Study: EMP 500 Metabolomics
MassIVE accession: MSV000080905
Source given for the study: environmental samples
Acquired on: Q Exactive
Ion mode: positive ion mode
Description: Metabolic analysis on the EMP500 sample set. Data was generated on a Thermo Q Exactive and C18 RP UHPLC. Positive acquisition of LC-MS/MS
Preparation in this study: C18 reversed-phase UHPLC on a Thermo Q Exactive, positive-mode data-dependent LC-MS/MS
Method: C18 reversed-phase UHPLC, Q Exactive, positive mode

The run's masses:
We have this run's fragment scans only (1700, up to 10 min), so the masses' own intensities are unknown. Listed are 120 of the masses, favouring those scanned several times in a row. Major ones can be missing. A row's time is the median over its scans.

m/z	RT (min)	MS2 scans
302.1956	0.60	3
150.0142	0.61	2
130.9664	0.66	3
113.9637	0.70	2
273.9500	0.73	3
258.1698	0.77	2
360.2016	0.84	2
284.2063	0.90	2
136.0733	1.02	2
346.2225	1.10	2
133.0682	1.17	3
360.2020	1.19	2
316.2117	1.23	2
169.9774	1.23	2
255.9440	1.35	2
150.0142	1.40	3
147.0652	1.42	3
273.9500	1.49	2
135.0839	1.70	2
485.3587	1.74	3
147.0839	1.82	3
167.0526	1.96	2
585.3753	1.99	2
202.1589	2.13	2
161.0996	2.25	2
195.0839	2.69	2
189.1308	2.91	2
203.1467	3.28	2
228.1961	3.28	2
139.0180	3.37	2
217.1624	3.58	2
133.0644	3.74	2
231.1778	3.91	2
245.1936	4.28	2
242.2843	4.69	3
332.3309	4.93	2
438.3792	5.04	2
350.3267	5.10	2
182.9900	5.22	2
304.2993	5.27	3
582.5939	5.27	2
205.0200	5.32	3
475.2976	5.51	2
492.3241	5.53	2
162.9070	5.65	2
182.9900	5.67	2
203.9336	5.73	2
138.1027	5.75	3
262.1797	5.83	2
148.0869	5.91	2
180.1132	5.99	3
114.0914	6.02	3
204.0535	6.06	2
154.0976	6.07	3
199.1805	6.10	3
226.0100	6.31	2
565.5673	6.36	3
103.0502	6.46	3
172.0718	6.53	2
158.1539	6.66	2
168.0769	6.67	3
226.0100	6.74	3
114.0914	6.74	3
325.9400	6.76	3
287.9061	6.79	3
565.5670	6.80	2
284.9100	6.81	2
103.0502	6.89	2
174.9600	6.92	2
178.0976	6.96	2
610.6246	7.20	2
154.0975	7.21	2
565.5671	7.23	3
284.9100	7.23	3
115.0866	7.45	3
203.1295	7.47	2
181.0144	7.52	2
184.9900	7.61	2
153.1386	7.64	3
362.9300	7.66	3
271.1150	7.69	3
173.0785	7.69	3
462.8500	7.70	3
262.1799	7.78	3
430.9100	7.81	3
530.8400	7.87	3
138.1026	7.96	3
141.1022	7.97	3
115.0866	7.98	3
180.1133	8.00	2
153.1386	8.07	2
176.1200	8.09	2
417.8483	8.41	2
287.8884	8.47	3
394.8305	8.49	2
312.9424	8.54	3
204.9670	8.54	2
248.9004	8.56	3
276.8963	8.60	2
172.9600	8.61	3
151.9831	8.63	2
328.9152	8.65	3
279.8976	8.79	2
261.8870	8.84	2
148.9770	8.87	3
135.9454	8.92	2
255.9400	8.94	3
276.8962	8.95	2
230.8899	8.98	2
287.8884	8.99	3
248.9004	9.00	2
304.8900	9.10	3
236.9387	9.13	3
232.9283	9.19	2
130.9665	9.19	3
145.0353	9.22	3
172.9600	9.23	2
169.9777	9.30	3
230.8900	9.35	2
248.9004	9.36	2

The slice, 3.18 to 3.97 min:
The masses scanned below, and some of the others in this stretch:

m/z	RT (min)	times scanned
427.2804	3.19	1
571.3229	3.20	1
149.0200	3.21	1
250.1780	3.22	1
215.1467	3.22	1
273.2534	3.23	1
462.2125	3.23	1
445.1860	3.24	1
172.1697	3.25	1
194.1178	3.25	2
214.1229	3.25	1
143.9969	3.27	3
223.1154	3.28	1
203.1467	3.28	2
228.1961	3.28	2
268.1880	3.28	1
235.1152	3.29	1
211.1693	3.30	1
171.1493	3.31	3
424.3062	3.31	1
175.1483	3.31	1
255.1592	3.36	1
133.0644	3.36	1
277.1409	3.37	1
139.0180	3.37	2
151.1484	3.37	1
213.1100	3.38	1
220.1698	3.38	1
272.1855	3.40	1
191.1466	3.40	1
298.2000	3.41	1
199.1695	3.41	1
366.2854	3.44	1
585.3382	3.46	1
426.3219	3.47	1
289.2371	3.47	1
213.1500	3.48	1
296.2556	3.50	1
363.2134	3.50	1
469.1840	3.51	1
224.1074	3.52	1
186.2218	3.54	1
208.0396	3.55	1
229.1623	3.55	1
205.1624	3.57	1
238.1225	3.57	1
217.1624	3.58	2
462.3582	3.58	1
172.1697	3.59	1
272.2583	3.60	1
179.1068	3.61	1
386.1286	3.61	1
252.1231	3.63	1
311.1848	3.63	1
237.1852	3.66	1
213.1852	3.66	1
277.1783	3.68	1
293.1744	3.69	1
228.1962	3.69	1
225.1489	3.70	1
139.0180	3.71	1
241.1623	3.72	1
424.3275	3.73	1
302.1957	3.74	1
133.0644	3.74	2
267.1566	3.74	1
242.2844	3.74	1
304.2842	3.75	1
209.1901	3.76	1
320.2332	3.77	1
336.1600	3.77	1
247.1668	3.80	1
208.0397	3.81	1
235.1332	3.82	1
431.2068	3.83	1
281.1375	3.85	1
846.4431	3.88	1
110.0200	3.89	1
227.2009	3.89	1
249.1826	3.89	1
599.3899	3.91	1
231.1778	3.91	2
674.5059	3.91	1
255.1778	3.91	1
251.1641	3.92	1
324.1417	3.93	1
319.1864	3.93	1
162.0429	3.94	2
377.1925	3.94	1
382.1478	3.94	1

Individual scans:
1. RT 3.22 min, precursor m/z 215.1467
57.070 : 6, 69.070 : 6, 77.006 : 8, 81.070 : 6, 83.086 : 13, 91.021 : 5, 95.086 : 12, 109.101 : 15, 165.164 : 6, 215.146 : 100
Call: Best ion formula, uncertain: C12H23OS+.
Annotated peaks: 57.070: C4H9+ loss of C8H14OS; 69.070: C5H9+ loss of C7H14OS; 77.006: C2H5OS+ loss of C10H18; 81.070: C6H9+ loss of C6H14OS; 83.086: C6H11+ loss of C6H12OS; 91.021: C3H7OS+ loss of C9H16; 95.086: C7H11+ loss of C5H12OS; 109.101: C8H13+ loss of C4H10OS; 165.164: C12H21+ loss of H2OS; 215.146: C12H23OS+ (precursor)

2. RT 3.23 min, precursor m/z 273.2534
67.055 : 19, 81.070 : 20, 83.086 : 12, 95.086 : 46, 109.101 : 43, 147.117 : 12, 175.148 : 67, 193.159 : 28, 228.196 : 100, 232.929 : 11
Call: Losses from the precursor: C2H7N to 228.196. By mass alone: 95.086 C7H11+, 83.086 C6H11+, 81.070 C6H9+, 67.055 C5H7+. Candidate ion formulas, none certain: C15H33N2O2+ 0.16. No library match.

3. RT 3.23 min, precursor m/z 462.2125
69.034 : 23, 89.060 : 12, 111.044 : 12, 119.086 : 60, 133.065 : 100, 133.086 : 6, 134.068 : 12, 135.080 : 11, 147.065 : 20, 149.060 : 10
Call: Ion C24H32NO8+, likely [M+NH4]+ of C24H28O8; structure open.
Annotated peaks: 69.034: C4H5O+; 89.060: C4H9O2+; 111.044: C6H7O2+; 119.086: C9H11+; 133.065: C9H9O+; 133.086: C6H13O3+; 135.080: C9H11O+; 147.065: C6H11O4+; 149.060: C9H9O2+

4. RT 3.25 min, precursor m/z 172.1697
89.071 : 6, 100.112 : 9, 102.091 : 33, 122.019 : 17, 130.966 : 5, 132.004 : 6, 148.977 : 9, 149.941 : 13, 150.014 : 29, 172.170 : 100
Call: Ion C10H22NO+, likely [M+H]+ of C10H21NO; structure open.

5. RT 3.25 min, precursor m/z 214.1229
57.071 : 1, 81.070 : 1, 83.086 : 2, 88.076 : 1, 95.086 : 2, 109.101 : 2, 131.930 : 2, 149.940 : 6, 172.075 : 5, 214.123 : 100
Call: Best ion formula, uncertain: C14H16NO+.
Annotated peaks: 57.071: C4H9+ loss of C10H7NO; 81.070: C6H9+ loss of C8H7NO; 83.086: C6H11+ loss of C8H5NO; 88.076: C4H10NO+ loss of C10H6; 95.086: C7H11+ loss of C7H5NO; 109.101: C8H13+ loss of C6H3NO; 172.075: C11H10NO+ loss of C3H6; 214.123: C14H16NO+ (precursor)

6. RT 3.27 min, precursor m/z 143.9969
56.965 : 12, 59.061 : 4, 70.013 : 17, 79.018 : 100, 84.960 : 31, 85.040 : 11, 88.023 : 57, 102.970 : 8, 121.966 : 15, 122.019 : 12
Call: By mass alone: 79.018 C5H3O+. No confident formula. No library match.

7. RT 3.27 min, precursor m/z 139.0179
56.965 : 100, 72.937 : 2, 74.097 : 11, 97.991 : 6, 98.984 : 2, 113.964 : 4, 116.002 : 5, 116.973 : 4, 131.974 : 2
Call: Reads as inorganic or metal-containing ion.

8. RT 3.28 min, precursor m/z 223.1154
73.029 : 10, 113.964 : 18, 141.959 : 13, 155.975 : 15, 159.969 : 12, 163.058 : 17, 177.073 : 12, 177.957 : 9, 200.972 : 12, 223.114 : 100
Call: The ion is C13H19OS+. A better scan would help confirm this.

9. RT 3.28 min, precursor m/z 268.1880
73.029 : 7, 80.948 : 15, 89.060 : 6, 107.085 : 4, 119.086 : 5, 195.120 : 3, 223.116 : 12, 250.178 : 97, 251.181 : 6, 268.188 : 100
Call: Losses from the precursor: H2O to 250.178. By mass alone: 89.060 C4H9O2+, 73.029 C3H5O2+. Candidate ion formulas, none certain: C13H27NNaO3+ 0.10. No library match.

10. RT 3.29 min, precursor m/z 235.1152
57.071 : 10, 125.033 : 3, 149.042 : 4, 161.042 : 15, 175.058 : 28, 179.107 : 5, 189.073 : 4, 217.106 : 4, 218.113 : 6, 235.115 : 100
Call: Best ion formula, uncertain: C14H19OS+.
Annotated peaks: 57.071: C4H9+ loss of C10H10OS; 149.042: C9H9S+ loss of C5H10O; 161.042: C10H9S+ loss of C4H10O; 175.058: C11H11S+ loss of C3H8O; 189.073: C12H13S+ loss of C2H6O; 217.106: C14H17S+ loss of H2O; 218.113: C14H18S+•; 235.115: C14H19OS+ (precursor)

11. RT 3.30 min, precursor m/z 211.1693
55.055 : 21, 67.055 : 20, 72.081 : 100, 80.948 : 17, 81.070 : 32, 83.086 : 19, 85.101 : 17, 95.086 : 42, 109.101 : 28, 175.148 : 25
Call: The ion is C13H23O2+.
Annotated peaks: 55.055: C4H7+ loss of C9H16O2; 67.055: C5H7+ loss of C8H16O2; 81.070: C6H9+ loss of C7H14O2; 83.086: C6H11+ loss of C7H12O2; 85.101: C6H13+ loss of C7H10O2; 95.086: C7H11+ loss of C6H12O2; 109.101: C8H13+ loss of C5H10O2; 175.148: C13H19+ loss of 2 H2O

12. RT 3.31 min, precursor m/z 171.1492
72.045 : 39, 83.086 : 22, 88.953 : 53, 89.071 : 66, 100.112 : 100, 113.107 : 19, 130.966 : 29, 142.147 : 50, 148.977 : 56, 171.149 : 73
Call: Ion C9H19N2O+, likely [M+H]+ of C9H18N2O; structure open.
Annotated peaks: 72.045: C3H6NO+ loss of C6H13N; 83.086: C6H11+ loss of C3H8N2O; 89.071: C3H9N2O+ loss of C6H10; 100.112: C6H14N+ loss of C3H5NO; 113.107: C6H13N2+ loss of C3H6O; 171.149: C9H19N2O+ (precursor)
Candidates for C9H18N2O [M+H]+, with the chance of each: 3-Cyclohexyl-1,1-dimethylurea, CN(C)C(=O)NC1CCCCC1 0.33; 1-Cyclohexyl-3-ethylurea, CCNC(=O)NC1CCCCC1 0.04; other 0.63

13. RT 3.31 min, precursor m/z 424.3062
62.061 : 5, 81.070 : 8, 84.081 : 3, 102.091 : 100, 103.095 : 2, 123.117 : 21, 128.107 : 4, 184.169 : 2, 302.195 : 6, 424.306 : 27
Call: The ion is C24H42NO5+.
Annotated peaks: 62.061: C2H8NO+; 81.070: C6H9+; 102.091: C5H12NO+; 123.117: C9H15+; 424.306: C24H42NO5+ (precursor)

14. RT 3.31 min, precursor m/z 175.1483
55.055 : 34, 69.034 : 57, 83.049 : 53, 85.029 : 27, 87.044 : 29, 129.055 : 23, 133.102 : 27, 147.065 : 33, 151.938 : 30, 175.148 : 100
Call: Best ion formula, uncertain: C13H19+. May be an in-source fragment. Some main peaks are unassigned, so the spectrum may be mixed.

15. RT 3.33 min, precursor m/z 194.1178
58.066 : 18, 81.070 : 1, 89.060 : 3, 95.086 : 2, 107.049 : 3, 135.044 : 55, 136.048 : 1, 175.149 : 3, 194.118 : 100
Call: Ion C11H16NO2+, likely [M]+ of C11H16NO2; structure open.
Annotated peaks: 58.066: C3H8N+ loss of C8H8O2; 107.049: C7H7O+ loss of C4H9NO; 135.044: C8H7O2+ loss of C3H9N; 194.118: C11H16NO2+ (precursor)
Candidates for C11H16NO2 [M]+, with the chance of each: (4-carboxyphenyl)methyl-trimethylazanium, C[N+](C)(C)Cc1ccc(C(=O)O)cc1 0.57; (3-carboxyphenyl)methyl-trimethylazanium, C[N+](C)(C)Cc1cccc(C(=O)O)c1 0.06; other 0.37

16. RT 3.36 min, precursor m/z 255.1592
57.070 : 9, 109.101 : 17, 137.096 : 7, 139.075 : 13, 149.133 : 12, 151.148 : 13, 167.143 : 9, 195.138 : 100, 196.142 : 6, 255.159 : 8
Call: The ion is C14H23O4+.
Annotated peaks: 57.070: C4H9+ loss of C10H14O4; 109.101: C8H13+ loss of C6H10O4; 137.096: C9H13O+ loss of C5H10O3; 139.075: C8H11O2+ loss of C6H12O2; 149.133: C11H17+ loss of C3H6O4; 151.148: C11H19+ loss of C3H4O4; 167.143: C11H19O+ loss of C3H4O3; 195.138: C12H19O2+ loss of C2H4O2; 255.159: C14H23O4+ (precursor)

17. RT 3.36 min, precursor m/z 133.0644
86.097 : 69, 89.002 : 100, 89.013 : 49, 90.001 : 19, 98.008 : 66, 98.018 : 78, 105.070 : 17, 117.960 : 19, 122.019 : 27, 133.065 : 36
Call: Losses from the precursor: CO to 105.070. By mass alone: 105.070 C8H9+, 86.097 C5H12N+. No confident formula. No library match.

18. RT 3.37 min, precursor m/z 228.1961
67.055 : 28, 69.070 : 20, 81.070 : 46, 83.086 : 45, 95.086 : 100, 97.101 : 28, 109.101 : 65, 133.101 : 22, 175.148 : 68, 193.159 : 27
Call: The ion is C13H26NO2+. Class: Fatty Acyls.
Annotated peaks: 67.055: C5H7+ loss of C8H19NO2; 69.070: C5H9+ loss of C8H17NO2; 81.070: C6H9+ loss of C7H17NO2; 83.086: C6H11+ loss of C7H15NO2; 95.086: C7H11+ loss of C6H15NO2; 97.101: C7H13+ loss of C6H13NO2; 109.101: C8H13+ loss of C5H13NO2; 133.101: C10H13+; 175.148: C13H19+ loss of 2 H2O + NH3; 193.159: C13H21O+ loss of H2O + NH3

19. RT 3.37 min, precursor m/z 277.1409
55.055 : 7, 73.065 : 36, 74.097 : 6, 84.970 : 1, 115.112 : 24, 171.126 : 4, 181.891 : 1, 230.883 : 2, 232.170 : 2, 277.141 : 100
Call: Best ion formula, uncertain: C14H22NaO4+.
Annotated peaks: 55.055: C4H7+; 73.065: C4H9O+; 115.112: C7H15O+ loss of C7H7NaO3; 277.141: C14H22NaO4+ (precursor)
Candidates for C14H22O4 [M+Na]+, with the chance of each: C=C1C(=O)OC(CCCCCCCC)C1C(=O)O 0.11; other 0.89

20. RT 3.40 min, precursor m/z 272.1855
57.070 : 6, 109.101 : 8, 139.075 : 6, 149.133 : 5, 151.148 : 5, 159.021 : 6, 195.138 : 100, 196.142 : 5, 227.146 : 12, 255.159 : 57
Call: The ion is C14H26NO4+.
Annotated peaks: 57.070: C4H9+; 109.101: C8H13+ loss of C6H13NO4; 139.075: C8H11O2+ loss of C6H15NO2; 149.133: C11H17+ loss of C3H9NO4; 151.148: C11H19+ loss of C3H7NO4; 195.138: C12H19O2+ loss of C2H7NO2; 255.159: C14H23O4+ loss of NH3

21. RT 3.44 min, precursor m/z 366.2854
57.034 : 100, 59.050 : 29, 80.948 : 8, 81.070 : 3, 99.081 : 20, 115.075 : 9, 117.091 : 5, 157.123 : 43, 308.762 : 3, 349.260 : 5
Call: Ion C18H40NO6+, likely [M+NH4]+ of C18H36O6; structure open.
Annotated peaks: 57.034: C3H5O+; 59.050: C3H7O+; 99.081: C6H11O+; 115.075: C6H11O2+; 117.091: C6H13O2+; 157.123: C9H17O2+; 349.260: C18H37O6+ loss of NH3
Candidates for C18H36O6 [M+NH4]+, with the chance of each: C=CCOCC(C)OCC(C)OCC(C)OCC(C)OCC(C)O 0.38; C=CCOC(C)COC(C)COC(C)COC(C)COC(C)CO 0.17; CC1COC(C)COC(C)COC(C)COC(C)COC(C)CO1 0.16; other 0.29

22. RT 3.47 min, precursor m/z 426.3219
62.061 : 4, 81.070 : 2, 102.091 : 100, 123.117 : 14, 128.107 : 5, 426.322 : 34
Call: Best ion formula, uncertain: C24H44NO5+.
Annotated peaks: 102.091: C5H12NO+; 123.117: C9H15+; 128.107: C7H14NO+; 426.322: C24H44NO5+ (precursor)

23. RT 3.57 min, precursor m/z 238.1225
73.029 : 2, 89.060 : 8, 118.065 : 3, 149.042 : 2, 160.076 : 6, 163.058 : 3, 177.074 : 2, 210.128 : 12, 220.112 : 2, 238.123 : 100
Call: Best ion formula, uncertain: C16H16NO+.
Annotated peaks: 118.065: C8H8N+ loss of C8H8O; 160.076: C10H10NO+ loss of C6H6; 210.128: C15H16N+ loss of CO; 220.112: C16H14N+ loss of H2O; 238.123: C16H16NO+ (precursor)

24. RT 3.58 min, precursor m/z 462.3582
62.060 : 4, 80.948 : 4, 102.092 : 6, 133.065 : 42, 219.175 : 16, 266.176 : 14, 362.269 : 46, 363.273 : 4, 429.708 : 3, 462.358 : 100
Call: Ion C28H48NO4+, likely [M+H]+ of C28H47NO4; structure open.
Annotated peaks: 62.060: C2H8NO+; 102.092: C5H12NO+; 133.065: C9H9O+; 219.175: C15H23O+; 266.176: C15H24NO3+ loss of C13H24O; 362.269: C22H36NO3+ loss of C6H12O; 462.358: C28H48NO4+ (precursor)
Candidates for C28H47NO4 [M+H]+, with the chance of each: CCCCc1cc(CCC(=O)OCCN2C(C)(C)CC(O)CC2(C)C)cc(CCCC)c1O 0.21; CC(C)(C)c1cc(CCC(=O)OCCN2C(C)(C)CC(O)CC2(C)C)cc(C(C)(C)C)c1O (in silico) 0.09; CC(C)(C)c1cc(CCC(=O)OC2CC(C)(C)N(CCO)C(C)(C)C2)cc(C(C)(C)C)c1O 0.08; other 0.62

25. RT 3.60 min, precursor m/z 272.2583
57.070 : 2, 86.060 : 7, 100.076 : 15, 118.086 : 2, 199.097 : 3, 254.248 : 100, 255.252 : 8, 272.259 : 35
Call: Ion C16H34NO2+, likely [M+H]+ of C16H33NO2; structure open.
Annotated peaks: 86.060: C4H8NO+ loss of C12H26O; 100.076: C5H10NO+ loss of C11H24O; 254.248: C16H32NO+ loss of H2O; 272.259: C16H34NO2+ (precursor)
Candidates for C16H33NO2 [M+H]+, with the chance of each: CCCCCCCCCCCCN1CCOC(O)C1 (in silico) 0.11; other 0.89

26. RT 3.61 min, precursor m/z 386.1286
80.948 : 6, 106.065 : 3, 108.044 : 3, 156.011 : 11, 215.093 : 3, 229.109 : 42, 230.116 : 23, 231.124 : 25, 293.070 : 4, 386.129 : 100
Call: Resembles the [M+H]+ spectrum of Sulfapyrazole (Cc1cc(NS(=O)(=O)c2ccc(N)cc2)n(-c2ccccc2)n1, m/z 329.1067); the precursor differs by +C2H3NO. So [M+H]+ of C18H19N5O3S. The link is tentative.
Annotated peaks: 106.065: C7H8N+; 108.044: C6H6NO+; 156.011: C6H6NO2S+; 215.093: C11H11N4O+ loss of C7H9NO2S; 229.109: C12H13N4O+ loss of C6H7NO2S; 230.116: C12H14N4O+•; 231.124: C12H15N4O+ loss of C6H5NO2S; 293.070: C12H13N4O3S+ loss of C6H7N; 386.129: C18H20N5O3S+ (precursor)

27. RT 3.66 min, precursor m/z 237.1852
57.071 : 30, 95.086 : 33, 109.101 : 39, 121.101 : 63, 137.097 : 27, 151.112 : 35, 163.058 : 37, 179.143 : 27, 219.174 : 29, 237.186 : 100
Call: Ion C15H25O2+, likely [M+H]+ of C15H24O2; structure open.
Annotated peaks: 57.071: C4H9+ loss of C11H16O2; 95.086: C7H11+ loss of C8H14O2; 109.101: C8H13+ loss of C7H12O2; 121.101: C9H13+ loss of C6H12O2; 137.097: C9H13O+ loss of C6H12O; 151.112: C10H15O+ loss of C5H10O; 179.143: C12H19O+ loss of C3H6O; 219.174: C15H23O+ loss of H2O; 237.186: C15H25O2+ (precursor)

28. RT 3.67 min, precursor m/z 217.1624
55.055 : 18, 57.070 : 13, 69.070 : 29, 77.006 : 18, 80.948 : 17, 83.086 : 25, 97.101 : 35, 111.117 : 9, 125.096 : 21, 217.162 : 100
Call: Ion C12H25OS+, likely [M+H]+ of C12H24OS; structure open.
Annotated peaks: 55.055: C4H7+ loss of C8H18OS; 57.070: C4H9+ loss of C8H16OS; 69.070: C5H9+ loss of C7H16OS; 77.006: C2H5OS+ loss of C10H20; 83.086: C6H11+ loss of C6H14OS; 97.101: C7H13+ loss of C5H12OS; 111.117: C8H15+ loss of C4H10OS; 125.096: C8H13O+; 217.162: C12H25OS+ (precursor)
Candidates for C12H24OS [M+H]+, with the chance of each: CCCCCCCCCCCC=S=O (in silico) 0.10; other 0.90

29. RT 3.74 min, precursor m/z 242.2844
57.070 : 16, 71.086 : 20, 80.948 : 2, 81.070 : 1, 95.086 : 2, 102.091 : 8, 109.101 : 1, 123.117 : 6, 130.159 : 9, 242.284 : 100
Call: The ion is C16H36N+. Class: Organonitrogen compounds.
Annotated peaks: 57.070: C4H9+ loss of C12H27N; 71.086: C5H11+ loss of C11H25N; 130.159: C8H20N+ loss of C8H16; 242.284: C16H36N+ (precursor)

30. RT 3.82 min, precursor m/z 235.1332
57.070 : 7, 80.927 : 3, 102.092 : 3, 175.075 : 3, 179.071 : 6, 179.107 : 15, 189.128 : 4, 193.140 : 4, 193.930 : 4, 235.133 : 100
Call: The ion is C14H19O3+.
Annotated peaks: 57.070: C4H9+ loss of C10H10O3; 175.075: C11H11O2+ loss of C3H8O; 179.071: C10H11O3+ loss of C4H8; 179.107: C11H15O2+ loss of C3H4O; 189.128: C13H17O+ loss of CH2O2; 235.133: C14H19O3+ (precursor)

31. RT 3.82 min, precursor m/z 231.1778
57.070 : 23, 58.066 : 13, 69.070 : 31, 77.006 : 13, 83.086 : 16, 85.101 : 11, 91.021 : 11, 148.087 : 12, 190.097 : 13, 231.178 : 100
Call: Ion C13H27OS+, likely [M+H]+ of C13H26OS; structure open.
Annotated peaks: 57.070: C4H9+ loss of C9H18OS; 69.070: C5H9+ loss of C8H18OS; 77.006: C2H5OS+ loss of C11H22; 83.086: C6H11+ loss of C7H16OS; 85.101: C6H13+ loss of C7H14OS; 91.021: C3H7OS+ loss of C10H20; 231.178: C13H27OS+ (precursor)
Candidates for C13H26OS [M+H]+, with the chance of each: 1-sulfinyltridecane, CCCCCCCCCCCCC=S=O 0.10; other 0.90

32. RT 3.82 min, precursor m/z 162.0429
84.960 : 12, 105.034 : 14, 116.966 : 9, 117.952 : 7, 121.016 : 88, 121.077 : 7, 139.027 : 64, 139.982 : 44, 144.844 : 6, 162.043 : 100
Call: No confident formula. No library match.

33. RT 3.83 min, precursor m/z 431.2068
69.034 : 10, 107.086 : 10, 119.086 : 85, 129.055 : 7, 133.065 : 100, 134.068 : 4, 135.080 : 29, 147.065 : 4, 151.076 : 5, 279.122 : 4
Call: Best ion formula, uncertain: C24H31O7+.
Annotated peaks: 69.034: C4H5O+; 107.086: C8H11+; 119.086: C9H11+; 129.055: C6H9O3+; 133.065: C9H9O+; 135.080: C9H11O+; 147.065: C6H11O4+; 151.076: C9H11O2+; 279.122: C15H19O5+ loss of C9H12O2

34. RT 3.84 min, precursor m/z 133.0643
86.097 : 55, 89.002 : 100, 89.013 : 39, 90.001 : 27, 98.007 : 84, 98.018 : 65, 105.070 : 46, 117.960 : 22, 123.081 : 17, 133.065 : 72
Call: Losses from the precursor: CO to 105.070. By mass alone: 105.070 C8H9+, 86.097 C5H12N+. No confident formula. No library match.

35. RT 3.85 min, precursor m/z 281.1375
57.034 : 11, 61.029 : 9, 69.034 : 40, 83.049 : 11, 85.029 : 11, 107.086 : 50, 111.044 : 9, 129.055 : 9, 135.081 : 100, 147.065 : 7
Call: The ion is C15H21O5+.
Annotated peaks: 57.034: C3H5O+; 61.029: C2H5O2+; 69.034: C4H5O+; 83.049: C5H7O+ loss of C10H14O4; 85.029: C4H5O2+ loss of C11H16O3; 107.086: C8H11+ loss of C7H10O5; 111.044: C6H7O2+ loss of C9H14O3; 129.055: C6H9O3+ loss of C9H12O2; 135.081: C9H11O+ loss of C6H10O4; 147.065: C6H11O4+ loss of C9H10O
Candidates for C15H22O6 [M+H-H2O]+, with the chance of each: Cc1ccc(C2OC(CO)C(O)C(C(O)CO)O2)cc1C 0.27; Cc1ccc(C2OCC(O)C(C(O)C(O)CO)O2)cc1C 0.09; Cc1ccc(C2OCC(O)C(C(O)C(O)CO)O2)c(C)c1 0.07; other 0.57

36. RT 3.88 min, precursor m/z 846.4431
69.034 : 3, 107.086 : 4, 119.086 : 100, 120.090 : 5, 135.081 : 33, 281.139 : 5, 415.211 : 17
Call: Best ion formula, uncertain: C48H64NO12+. This ion alone may not settle the call.
Annotated peaks: 119.086: C9H11+; 135.081: C9H11O+; 281.139: C15H21O5+; 415.211: C24H31O6+

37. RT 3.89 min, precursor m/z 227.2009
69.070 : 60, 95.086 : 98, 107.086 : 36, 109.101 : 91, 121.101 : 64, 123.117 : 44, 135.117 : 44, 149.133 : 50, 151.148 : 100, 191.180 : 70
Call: Ion C14H27O2+, likely [M+H]+ of C14H26O2; structure open.
Annotated peaks: 69.070: C5H9+ loss of C9H18O2; 95.086: C7H11+ loss of C7H16O2; 107.086: C8H11+; 109.101: C8H13+ loss of C6H14O2; 121.101: C9H13+; 123.117: C9H15+ loss of C5H12O2; 149.133: C11H17+; 151.148: C11H19+ loss of C3H8O2; 191.180: C14H23+ loss of 2 H2O

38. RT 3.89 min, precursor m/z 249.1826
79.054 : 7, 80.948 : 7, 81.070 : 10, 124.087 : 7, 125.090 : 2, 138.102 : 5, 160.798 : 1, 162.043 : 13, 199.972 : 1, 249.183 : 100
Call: Elutes with scan 37, and together they fit one molecule, C14H26O2, as [M+H]+ there and [M+Na]+ here. So this ion is probably C14H26NaO2+.

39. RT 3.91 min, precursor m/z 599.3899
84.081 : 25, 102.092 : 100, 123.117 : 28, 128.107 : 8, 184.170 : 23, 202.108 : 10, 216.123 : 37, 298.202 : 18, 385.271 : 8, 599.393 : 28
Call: Candidate ion formulas, none certain: C31H55N2O9+ 0.74. Under C31H55N2O9+: fragment formulas: 385.271 C20H37N2O5+, 298.202 C16H28NO4+, 216.123 C10H18NO4+, 202.108 C9H16NO4+, 184.170 C11H22NO+, 128.107 C7H14NO+, 123.117 C9H15+, 102.092 C5H12NO+, 84.081 C5H10N+. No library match.

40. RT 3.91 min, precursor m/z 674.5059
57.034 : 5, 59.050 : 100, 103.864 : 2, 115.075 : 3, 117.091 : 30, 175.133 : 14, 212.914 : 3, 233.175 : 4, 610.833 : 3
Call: [M+NH4]+ of C33H68O12: PPG (11), CC(O)COC(C)COC(C)COC(C)COC(C)COC(C)COC(C)COC(C)COC(C)COC(C)COC(C)CO. Class: Organooxygen compounds.
Annotated peaks: 57.034: C3H5O+; 59.050: C3H7O+; 117.091: C6H13O2+; 175.133: C9H19O3+
Candidates for C33H68O12 [M+NH4]+, with the chance of each: PPG (11), CC(O)COC(C)COC(C)COC(C)COC(C)COC(C)COC(C)COC(C)COC(C)COC(C)COC(C)CO 0.94; other 0.06

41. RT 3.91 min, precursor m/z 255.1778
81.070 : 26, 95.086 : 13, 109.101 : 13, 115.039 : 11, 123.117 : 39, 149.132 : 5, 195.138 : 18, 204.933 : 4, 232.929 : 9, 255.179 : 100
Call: Best ion formula, uncertain: C15H27OS+. A better scan would help confirm this.
Annotated peaks: 81.070: C6H9+ loss of C9H18OS; 95.086: C7H11+ loss of C8H16OS; 109.101: C8H13+ loss of C7H14OS; 123.117: C9H15+ loss of C6H12OS; 149.132: C11H17+ loss of C4H10OS; 255.179: C15H27OS+ (precursor)

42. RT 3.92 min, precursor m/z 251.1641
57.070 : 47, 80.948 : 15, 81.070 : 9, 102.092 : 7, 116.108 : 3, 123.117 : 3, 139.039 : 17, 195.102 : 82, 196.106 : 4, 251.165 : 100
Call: Ion C15H23O3+, likely [M+H]+ of C15H22O3; structure open. Class: Benzene and substituted derivatives.
Annotated peaks: 57.070: C4H9+ loss of C11H14O3; 81.070: C6H9+ loss of C9H14O3; 139.039: C7H7O3+ loss of C8H16; 195.102: C11H15O3+ loss of C4H8; 251.165: C15H23O3+ (precursor)

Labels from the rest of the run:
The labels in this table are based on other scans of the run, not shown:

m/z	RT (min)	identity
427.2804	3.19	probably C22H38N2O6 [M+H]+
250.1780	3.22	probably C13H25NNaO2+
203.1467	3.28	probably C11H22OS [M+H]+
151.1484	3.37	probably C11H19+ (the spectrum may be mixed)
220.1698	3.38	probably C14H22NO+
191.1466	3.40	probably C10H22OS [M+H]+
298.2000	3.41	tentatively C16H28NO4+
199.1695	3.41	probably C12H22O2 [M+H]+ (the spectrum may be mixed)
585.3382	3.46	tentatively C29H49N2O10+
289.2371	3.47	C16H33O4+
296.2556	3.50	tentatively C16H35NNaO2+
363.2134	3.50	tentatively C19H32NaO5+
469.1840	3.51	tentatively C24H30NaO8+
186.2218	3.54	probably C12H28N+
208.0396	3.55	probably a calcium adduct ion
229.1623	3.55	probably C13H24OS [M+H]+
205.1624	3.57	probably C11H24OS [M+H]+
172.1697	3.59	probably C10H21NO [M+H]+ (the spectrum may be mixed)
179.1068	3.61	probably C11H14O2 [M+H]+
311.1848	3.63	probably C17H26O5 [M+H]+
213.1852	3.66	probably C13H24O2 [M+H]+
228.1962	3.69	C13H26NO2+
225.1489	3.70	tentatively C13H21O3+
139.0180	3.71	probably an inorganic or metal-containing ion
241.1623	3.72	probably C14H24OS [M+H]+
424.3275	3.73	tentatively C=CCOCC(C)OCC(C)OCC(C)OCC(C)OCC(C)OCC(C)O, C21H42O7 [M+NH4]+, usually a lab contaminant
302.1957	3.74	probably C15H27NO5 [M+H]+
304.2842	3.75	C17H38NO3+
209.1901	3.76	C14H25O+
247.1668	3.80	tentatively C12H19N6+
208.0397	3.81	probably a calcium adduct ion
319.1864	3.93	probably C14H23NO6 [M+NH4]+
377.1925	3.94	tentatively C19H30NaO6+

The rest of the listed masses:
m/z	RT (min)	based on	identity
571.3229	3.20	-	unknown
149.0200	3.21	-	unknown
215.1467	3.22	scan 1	tentatively C12H23OS+
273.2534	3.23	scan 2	unknown
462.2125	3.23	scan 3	probably C24H28O8 [M+NH4]+
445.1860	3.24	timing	probably [M+H]+ of the molecule that gives 462.2125 (C24H28O8)
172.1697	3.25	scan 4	probably C10H21NO [M+H]+
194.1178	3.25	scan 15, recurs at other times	probably C11H16NO2 [M]+ (perhaps background, or a peak's tail)
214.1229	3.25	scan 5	tentatively C14H16NO+
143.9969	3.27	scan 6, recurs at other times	unknown (perhaps background, or a peak's tail)
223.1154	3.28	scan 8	probably C13H19OS+
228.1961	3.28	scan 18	C13H26NO2+
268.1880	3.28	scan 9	unknown
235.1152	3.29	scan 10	tentatively C14H19OS+
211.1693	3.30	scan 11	C13H23O2+
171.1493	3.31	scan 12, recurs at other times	probably C9H18N2O [M+H]+ (perhaps background, or a peak's tail)
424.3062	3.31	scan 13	C24H42NO5+
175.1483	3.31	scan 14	tentatively C13H19+ (the spectrum may be mixed)
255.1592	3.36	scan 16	C14H23O4+
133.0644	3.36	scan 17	unknown
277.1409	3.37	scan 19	tentatively C14H22NaO4+
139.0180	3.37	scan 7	probably an inorganic or metal-containing ion
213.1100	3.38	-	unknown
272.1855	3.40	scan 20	C14H26NO4+
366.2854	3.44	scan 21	probably C18H36O6 [M+NH4]+
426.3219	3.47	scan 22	tentatively C24H44NO5+
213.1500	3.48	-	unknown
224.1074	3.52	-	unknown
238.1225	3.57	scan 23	tentatively C16H16NO+
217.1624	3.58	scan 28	probably C12H24OS [M+H]+
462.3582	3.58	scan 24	probably C28H47NO4 [M+H]+
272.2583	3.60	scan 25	probably C16H33NO2 [M+H]+
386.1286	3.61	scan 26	probably C18H19N5O3S [M+H]+
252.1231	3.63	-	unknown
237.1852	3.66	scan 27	probably C15H24O2 [M+H]+
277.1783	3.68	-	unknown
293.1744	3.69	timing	probably [M+H-H2O]+ of the molecule that gives 311.1848 (C17H26O5)
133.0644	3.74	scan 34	unknown
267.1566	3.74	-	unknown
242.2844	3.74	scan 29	C16H36N+
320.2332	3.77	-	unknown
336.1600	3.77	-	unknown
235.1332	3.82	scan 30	C14H19O3+
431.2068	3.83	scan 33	tentatively C24H31O7+
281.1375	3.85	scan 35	C15H21O5+
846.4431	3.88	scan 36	tentatively C48H64NO12+
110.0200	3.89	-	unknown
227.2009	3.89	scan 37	probably C14H26O2 [M+H]+
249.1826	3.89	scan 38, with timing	probably [M+Na]+ of the molecule that gives 227.2009 (C14H26O2)
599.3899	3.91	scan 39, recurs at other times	unknown (perhaps background, or a peak's tail)
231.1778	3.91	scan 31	probably C13H26OS [M+H]+
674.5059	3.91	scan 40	PPG (11), C33H68O12 [M+NH4]+, usually a lab contaminant
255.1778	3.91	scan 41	tentatively C15H27OS+
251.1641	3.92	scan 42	probably C15H22O3 [M+H]+
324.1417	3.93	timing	probably [M+Na]+ of the molecule that gives 319.1864 (C14H23NO6)
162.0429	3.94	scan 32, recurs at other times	unknown (perhaps background, or a peak's tail)
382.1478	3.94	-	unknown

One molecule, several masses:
- At 3.23 min, 2 masses probably come from one molecule, C24H28O8: 462.2125 [M+NH4]+ and 445.1860 [M+H]+.
- At 3.63 min, 2 masses probably come from one molecule, C17H26O5: 311.1848 [M+H]+ and 293.1744 [M+H-H2O]+.
- At 3.89 min, 2 masses probably come from one molecule, C14H26O2: 227.2009 [M+H]+ and 249.1826 [M+Na]+.
- At 3.93 min, 2 masses probably come from one molecule, C14H23NO6: 319.1864 [M+NH4]+ and 324.1417 [M+Na]+.